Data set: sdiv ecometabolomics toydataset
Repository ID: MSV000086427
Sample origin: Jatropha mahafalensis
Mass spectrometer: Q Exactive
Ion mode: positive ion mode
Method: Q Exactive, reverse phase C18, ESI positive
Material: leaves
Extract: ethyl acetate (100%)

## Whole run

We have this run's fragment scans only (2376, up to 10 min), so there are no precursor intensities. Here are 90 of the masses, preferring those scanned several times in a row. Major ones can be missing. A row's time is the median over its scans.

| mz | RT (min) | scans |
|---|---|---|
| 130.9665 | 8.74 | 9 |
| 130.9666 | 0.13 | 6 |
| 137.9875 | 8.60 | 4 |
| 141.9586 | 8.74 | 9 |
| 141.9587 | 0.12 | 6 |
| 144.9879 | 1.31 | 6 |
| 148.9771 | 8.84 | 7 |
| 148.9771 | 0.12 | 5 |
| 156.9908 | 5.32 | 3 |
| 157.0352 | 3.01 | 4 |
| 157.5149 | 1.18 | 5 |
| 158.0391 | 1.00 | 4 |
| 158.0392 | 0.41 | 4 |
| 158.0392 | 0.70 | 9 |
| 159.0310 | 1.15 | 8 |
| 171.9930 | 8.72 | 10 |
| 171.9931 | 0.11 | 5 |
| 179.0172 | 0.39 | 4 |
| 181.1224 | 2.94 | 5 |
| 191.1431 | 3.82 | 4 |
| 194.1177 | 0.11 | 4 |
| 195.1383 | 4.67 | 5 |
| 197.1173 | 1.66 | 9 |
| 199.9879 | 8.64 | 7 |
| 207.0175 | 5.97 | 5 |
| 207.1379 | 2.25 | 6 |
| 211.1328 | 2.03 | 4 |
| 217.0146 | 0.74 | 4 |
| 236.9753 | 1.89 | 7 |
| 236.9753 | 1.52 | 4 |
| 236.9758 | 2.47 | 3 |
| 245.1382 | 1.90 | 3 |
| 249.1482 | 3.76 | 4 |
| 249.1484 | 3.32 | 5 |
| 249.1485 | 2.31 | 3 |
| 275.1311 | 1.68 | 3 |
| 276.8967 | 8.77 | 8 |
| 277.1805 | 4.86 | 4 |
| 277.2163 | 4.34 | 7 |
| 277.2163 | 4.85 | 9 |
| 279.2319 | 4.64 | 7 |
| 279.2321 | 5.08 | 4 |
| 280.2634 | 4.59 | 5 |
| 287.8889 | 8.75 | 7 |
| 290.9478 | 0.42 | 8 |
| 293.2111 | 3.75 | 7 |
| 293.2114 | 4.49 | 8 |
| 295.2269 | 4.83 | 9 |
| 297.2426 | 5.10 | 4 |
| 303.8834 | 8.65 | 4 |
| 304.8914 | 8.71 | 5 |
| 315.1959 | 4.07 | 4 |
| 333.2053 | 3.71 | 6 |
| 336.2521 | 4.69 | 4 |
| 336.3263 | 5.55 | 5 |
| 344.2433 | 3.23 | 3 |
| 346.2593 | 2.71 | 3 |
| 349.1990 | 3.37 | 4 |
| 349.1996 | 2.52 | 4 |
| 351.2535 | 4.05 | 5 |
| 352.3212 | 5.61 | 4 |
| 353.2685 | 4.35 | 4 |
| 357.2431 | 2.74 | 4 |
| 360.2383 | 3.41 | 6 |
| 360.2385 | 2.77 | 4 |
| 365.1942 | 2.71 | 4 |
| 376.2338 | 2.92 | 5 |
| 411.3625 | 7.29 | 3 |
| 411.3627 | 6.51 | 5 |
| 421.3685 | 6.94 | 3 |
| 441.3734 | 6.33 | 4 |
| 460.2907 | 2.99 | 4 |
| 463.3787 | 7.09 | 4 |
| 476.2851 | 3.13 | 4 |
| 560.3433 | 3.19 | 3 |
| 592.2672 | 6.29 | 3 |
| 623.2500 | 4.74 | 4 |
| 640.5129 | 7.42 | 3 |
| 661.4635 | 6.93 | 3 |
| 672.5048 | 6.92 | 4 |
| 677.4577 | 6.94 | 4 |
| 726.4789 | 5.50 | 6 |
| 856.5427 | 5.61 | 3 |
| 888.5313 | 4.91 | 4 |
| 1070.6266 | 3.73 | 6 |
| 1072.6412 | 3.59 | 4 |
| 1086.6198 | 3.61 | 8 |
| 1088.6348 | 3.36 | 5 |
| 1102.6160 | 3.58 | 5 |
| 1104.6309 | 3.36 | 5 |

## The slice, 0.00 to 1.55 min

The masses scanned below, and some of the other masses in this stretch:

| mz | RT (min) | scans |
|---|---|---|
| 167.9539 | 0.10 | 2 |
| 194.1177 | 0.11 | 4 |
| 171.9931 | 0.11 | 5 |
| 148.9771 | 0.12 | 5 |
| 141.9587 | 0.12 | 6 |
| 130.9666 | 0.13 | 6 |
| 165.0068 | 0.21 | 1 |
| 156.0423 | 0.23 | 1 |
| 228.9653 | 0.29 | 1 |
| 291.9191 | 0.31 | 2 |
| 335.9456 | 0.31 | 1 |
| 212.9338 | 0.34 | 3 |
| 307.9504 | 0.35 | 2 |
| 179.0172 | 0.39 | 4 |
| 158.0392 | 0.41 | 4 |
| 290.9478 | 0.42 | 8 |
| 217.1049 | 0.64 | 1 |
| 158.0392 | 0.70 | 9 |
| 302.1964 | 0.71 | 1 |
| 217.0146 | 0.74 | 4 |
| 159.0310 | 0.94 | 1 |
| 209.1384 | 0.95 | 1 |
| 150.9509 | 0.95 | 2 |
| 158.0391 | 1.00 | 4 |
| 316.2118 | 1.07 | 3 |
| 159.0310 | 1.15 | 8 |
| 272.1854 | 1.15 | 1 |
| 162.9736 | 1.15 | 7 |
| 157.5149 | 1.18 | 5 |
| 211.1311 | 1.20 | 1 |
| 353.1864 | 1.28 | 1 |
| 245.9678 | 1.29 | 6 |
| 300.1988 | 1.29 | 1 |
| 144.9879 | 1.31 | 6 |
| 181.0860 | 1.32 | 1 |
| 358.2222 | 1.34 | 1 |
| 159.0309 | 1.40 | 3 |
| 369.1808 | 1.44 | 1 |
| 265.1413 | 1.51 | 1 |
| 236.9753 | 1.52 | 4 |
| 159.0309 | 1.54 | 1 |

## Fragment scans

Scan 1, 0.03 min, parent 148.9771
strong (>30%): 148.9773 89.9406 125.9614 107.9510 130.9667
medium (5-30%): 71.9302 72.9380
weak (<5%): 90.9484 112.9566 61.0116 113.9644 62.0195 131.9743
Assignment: Likely inorganic or metal-containing ion.

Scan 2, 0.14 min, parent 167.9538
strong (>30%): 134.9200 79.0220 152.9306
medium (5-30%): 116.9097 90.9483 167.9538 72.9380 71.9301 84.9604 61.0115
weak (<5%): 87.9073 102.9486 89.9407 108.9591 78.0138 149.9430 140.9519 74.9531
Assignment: Reads as iron adduct ion (FeC2H8O3S+).

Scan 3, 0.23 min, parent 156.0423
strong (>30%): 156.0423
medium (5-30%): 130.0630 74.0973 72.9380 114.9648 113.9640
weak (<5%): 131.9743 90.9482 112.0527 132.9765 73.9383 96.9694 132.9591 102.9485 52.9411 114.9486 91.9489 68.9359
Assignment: Mass differences fit CO2 to 112.0527, C3H9N to 96.9694.

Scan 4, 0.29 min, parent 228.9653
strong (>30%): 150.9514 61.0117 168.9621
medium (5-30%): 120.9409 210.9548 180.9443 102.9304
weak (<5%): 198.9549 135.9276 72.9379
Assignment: Likely inorganic or metal-containing ion.

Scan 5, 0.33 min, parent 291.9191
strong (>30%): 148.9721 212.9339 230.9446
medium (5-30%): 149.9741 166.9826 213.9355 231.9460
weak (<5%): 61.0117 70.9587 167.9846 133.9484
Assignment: Likely inorganic or metal-containing ion.

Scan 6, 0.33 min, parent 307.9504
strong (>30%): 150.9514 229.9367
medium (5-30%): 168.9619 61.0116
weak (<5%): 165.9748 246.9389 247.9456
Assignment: Likely inorganic or metal-containing ion.

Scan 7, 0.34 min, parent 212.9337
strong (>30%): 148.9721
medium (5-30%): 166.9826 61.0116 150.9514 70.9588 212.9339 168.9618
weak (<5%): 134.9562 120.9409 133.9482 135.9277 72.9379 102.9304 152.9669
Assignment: Likely inorganic or metal-containing ion.

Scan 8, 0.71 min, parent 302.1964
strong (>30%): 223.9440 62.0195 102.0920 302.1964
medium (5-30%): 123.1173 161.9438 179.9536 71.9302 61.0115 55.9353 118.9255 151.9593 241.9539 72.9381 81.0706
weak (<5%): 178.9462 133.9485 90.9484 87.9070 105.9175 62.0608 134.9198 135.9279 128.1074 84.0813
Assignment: Small ions: 123.1173 C9H15+, 102.0920 C5H12NO+, 81.0706 C6H9+.

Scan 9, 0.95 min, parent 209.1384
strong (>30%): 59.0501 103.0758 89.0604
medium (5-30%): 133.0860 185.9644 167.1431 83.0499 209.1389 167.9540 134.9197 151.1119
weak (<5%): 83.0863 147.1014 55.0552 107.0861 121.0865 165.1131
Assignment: [M+H]+ of C9H20O5, probably COCCOCCOCCOCCO.
Candidates for C9H20O5 [M+H]+, with the chance of each: 82% COCCOCCOCCOCCO | 18% something else
Assigned peaks: 209.1389 = C9H21O5+ precursor | 103.0758 = C5H11O2+ from *CCOCCOC | 89.0604 = C4H9O2+ | 83.0863 = C6H11+ | 83.0499 = C5H7O+ | 59.0501 = C3H7O+

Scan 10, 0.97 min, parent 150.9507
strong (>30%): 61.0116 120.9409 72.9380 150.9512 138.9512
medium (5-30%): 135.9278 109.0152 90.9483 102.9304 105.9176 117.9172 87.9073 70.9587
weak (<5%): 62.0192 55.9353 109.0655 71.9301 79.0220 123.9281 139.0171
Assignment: Likely inorganic or metal-containing ion.

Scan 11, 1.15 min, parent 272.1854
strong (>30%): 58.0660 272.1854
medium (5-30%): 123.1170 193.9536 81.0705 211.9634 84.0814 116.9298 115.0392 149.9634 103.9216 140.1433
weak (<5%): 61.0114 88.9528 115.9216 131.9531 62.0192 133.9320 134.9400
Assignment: Ion C14H26NO4+, likely [M+H]+ of C14H25NO4; structure open. This scan alone may not settle the call.
Candidates for C14H25NO4 [M+H]+, with the chance of each: 12% COC(=O)CCC(=O)OC1CC(C)(C)NC(C)(C)C1 | 9% CC1(C)CC(OC(=O)CCCC(=O)O)CC(C)(C)N1 | 79% something else
Assigned peaks: 272.1854 = C14H26NO4+ precursor | 140.1433 = C9H18N+ | 123.1170 = C9H15+ | 115.0392 = C5H7O3+ | 84.0814 = C5H10N+ | 81.0705 = C6H9+ | 58.0660 = C3H8N+

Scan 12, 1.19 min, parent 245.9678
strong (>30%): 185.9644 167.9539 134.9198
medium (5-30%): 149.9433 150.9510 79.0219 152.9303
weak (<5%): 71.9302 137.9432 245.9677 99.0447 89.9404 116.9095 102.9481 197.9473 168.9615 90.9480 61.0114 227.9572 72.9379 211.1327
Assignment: Likely inorganic or metal-containing ion.

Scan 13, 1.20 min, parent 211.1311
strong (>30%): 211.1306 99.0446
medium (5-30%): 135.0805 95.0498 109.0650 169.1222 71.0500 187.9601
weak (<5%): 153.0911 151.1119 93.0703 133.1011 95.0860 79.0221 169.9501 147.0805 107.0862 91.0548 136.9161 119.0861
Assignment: Mass differences fit C2H2O to 169.1222. Small ions: 71.0500 C4H7O+.

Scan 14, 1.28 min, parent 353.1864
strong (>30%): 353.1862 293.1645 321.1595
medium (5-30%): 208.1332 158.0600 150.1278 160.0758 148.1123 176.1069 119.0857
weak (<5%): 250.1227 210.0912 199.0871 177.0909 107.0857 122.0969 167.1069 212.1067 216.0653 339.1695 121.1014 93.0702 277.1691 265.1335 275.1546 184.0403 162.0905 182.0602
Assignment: Ion C21H25N2O3+, likely [M+H]+ of C21H24N2O3; structure open.
Candidates for C21H24N2O3 [M+H]+, with the chance of each: 7% CCC1=CC2CN3CCC4(O)C(=Nc5ccccc54)C(C(=O)OC)(C2)C13 | 3% CC=C1CC2CN3CCC4(Nc5ccccc5C4=O)C(C(=O)OC)(C2)C13 (in silico) | 3% CCC1=CC2CN3CCC4(C(=O)Nc5ccccc54)C(C(=O)OC)(C2)C13 (in silico) | 87% something else
Assigned peaks: 353.1862 = C21H25N2O3+ precursor | 321.1595 = C20H21N2O2+ loss of CH4O | 293.1645 = C19H21N2O+ loss of C2H4O2 | 250.1227 = C17H16NO+ | 212.1067 = C14H14NO+ | 210.0912 = C14H12NO+ | 208.1332 = C12H18NO2+ | 199.0871 = C12H11N2O+ | 177.0909 = C11H13O2+ | 176.1069 = C11H14NO+ | 167.1069 = C10H15O2+ | 160.0758 = C10H10NO+ | 158.0600 = C10H8NO+ | 150.1278 = C10H16N+ | 148.1123 = C10H14N+ | 122.0969 = C8H12N+ | 119.0857 = C9H11+ | 107.0857 = C8H11+

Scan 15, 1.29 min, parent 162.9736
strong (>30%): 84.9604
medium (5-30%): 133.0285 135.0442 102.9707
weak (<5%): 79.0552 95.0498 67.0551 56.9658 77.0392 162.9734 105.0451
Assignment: Reads as calcium adduct ion (CaC3H7O3S+).

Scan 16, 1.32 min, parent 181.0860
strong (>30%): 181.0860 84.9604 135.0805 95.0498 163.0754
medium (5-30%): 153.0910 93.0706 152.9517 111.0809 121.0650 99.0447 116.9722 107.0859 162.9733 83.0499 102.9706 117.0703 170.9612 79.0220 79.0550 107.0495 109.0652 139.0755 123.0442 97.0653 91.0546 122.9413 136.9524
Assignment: Ion formula C10H13O3+; adduct and structure open.
Candidates for C10H14O4 [M+H-H2O]+, with the chance of each: 11% 1-(2-methyl-5-oxooxolan-2-yl)pentane-1,4-dione, CC(=O)CCC(=O)C1(C)CCC(=O)O1 | 89% something else
Assigned peaks: 181.0860 = C10H13O3+ precursor | 163.0754 = C10H11O2+ loss of H2O | 153.0910 = C9H13O2+ loss of CO | 139.0755 = C8H11O2+ loss of C2H2O | 135.0805 = C9H11O+ loss of CH2O2 | 123.0442 = C7H7O2+ loss of C3H6O | 121.0650 = C8H9O+ loss of C2H4O2 | 117.0703 = C9H9+ loss of CH2O2 + H2O | 111.0809 = C7H11O+ loss of C3H2O2 | 109.0652 = C7H9O+ loss of C3H4O2 | 107.0859 = C8H11+ loss of C2H2O3 | 107.0495 = C7H7O+ loss of C3H6O2 | 99.0447 = C5H7O2+ loss of C5H6O | 97.0653 = C6H9O+ loss of C4H4O2 | 95.0498 = C6H7O+ loss of C4H6O2 | 93.0706 = C7H9+ loss of C3H4O3 | 91.0546 = C7H7+ loss of C3H6O3 | 83.0499 = C5H7O+ loss of C5H6O2 | 79.0550 = C6H7+

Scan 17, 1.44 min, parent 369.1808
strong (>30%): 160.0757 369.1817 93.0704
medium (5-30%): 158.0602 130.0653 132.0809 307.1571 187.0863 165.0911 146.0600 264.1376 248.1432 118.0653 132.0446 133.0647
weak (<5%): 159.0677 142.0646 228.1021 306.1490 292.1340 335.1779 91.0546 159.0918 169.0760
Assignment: Ion C21H25N2O4+, likely [M+H]+ of C21H24N2O4; structure open. This scan alone may not settle the call.
Candidates for C21H24N2O4 [M+H]+, with the chance of each: 23% CCC12CC(C(=O)OC)=C3Nc4cc(O)ccc4C34CCN(CC3OC31)C42 | 77% something else
Assigned peaks: 369.1817 = C21H25N2O4+ precursor | 307.1571 = C20H21NO2+• | 248.1432 = C18H18N+ | 187.0863 = C11H11N2O+ | 165.0911 = C10H13O2+ | 160.0757 = C10H10NO+ | 158.0602 = C10H8NO+ | 146.0600 = C9H8NO+ | 133.0647 = C9H9O+ | 132.0809 = C9H10N+ | 132.0446 = C8H6NO+ | 130.0653 = C9H8N+ | 118.0653 = C8H8N+ | 93.0704 = C7H9+

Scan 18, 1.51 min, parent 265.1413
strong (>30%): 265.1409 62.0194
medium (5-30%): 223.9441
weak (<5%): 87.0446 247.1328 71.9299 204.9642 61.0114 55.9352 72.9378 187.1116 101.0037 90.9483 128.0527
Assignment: Ion formula probably C13H22NaO4+. Another ion of the same compound would help confirm this.

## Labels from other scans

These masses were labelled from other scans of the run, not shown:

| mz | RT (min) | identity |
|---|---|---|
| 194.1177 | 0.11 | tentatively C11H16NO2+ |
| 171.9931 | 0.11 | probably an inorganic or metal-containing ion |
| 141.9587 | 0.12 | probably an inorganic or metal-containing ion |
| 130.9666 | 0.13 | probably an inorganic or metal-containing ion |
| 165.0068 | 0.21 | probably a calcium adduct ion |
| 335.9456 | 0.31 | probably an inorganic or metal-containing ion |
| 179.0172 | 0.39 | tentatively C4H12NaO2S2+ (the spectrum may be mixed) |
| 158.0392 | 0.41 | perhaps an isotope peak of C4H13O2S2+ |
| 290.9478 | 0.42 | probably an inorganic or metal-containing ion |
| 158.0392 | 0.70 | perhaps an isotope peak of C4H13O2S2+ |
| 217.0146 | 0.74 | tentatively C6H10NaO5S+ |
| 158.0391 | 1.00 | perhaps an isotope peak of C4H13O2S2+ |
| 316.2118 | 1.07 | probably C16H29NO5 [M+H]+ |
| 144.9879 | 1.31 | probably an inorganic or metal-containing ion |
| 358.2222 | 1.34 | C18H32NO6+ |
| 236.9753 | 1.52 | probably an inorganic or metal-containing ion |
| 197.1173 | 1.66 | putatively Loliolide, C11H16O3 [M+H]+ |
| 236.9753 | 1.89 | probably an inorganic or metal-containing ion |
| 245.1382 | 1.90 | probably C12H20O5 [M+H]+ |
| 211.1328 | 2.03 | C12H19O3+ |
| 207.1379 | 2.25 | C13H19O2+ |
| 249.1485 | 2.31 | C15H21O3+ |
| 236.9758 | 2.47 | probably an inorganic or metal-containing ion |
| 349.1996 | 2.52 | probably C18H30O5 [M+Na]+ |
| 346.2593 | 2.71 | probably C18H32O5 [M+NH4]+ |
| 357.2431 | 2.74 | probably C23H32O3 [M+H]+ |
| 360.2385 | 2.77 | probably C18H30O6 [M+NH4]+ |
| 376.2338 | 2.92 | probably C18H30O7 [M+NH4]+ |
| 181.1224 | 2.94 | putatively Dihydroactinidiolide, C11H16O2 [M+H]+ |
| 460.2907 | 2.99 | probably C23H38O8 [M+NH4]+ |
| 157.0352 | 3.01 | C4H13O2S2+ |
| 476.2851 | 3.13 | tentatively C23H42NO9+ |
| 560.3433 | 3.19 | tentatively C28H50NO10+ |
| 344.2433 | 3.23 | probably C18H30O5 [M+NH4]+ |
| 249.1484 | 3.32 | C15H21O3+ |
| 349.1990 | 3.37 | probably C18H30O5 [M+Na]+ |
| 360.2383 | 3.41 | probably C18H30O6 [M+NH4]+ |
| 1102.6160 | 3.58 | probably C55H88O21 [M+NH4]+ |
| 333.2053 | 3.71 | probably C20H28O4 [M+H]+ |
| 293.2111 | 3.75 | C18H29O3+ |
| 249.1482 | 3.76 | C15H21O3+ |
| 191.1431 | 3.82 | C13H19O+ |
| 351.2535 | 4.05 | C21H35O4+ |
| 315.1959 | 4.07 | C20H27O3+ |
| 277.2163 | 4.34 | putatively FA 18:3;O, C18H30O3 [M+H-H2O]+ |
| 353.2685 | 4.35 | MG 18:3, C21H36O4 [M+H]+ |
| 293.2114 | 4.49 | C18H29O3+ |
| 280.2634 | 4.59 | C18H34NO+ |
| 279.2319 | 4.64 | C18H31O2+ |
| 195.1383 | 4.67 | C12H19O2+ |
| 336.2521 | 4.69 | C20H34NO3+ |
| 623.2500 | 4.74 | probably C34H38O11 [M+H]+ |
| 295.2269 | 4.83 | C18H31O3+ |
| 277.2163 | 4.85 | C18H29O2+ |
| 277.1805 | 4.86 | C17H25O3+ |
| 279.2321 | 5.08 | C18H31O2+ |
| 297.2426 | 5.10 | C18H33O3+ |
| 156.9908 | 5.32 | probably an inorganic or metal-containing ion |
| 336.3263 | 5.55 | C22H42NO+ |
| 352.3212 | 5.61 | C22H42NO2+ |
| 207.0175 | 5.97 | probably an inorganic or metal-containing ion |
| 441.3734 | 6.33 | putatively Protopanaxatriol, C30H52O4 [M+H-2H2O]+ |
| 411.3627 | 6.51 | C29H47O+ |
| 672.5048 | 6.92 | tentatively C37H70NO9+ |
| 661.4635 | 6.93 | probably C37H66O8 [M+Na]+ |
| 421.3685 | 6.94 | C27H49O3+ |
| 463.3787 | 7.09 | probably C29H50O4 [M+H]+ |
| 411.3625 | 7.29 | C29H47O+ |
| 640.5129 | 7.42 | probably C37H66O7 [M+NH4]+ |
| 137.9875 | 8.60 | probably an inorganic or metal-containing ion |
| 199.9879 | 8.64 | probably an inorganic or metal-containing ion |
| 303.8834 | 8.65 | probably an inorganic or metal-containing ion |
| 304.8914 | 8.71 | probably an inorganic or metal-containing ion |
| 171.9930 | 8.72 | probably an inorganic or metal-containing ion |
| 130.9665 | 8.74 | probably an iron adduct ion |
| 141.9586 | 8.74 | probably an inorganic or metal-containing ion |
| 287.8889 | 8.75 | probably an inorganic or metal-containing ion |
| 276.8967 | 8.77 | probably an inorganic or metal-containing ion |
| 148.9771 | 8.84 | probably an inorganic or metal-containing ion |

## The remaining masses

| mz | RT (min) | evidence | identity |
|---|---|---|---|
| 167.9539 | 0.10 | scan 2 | probably an iron adduct ion |
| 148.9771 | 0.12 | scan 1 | probably an inorganic or metal-containing ion |
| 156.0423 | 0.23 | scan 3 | unlabelled |
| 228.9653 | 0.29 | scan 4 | probably an inorganic or metal-containing ion |
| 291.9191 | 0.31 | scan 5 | probably an inorganic or metal-containing ion |
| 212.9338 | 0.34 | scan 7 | probably an inorganic or metal-containing ion |
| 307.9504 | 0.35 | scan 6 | probably an inorganic or metal-containing ion |
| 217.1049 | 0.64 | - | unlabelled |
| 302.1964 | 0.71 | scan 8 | unlabelled |
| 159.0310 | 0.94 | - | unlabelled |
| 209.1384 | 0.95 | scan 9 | likely COCCOCCOCCOCCO, C9H20O5 [M+H]+, usually a lab contaminant |
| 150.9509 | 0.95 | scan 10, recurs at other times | probably an inorganic or metal-containing ion (perhaps background, or a peak's tail) |
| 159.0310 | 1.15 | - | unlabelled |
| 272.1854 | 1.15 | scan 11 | probably C14H25NO4 [M+H]+ |
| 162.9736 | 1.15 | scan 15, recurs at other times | probably a calcium adduct ion (perhaps background, or a peak's tail) |
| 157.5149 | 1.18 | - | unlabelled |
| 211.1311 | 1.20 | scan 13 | unlabelled |
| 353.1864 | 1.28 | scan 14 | probably C21H24N2O3 [M+H]+ |
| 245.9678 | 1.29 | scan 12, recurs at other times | probably an inorganic or metal-containing ion (perhaps background, or a peak's tail) |
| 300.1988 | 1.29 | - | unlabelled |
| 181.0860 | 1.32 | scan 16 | C10H13O3+ |
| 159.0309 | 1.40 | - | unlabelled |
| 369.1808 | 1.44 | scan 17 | probably C21H24N2O4 [M+H]+ |
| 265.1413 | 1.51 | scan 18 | tentatively C13H22NaO4+ |
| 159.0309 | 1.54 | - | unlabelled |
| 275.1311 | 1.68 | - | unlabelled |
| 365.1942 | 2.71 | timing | probably [M+Na]+ of the molecule that gives 360.2385 (C18H30O6) |
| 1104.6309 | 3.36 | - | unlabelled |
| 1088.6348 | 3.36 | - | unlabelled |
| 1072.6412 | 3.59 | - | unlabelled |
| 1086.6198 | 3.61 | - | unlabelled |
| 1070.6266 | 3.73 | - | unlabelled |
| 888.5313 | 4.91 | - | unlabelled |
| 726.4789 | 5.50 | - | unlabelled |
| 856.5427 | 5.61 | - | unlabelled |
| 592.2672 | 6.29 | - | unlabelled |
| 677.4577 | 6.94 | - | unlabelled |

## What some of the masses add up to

- At 2.77 min, 2 masses probably come from one molecule, C18H30O6: 360.2385 [M+NH4]+ and 365.1942 [M+Na]+.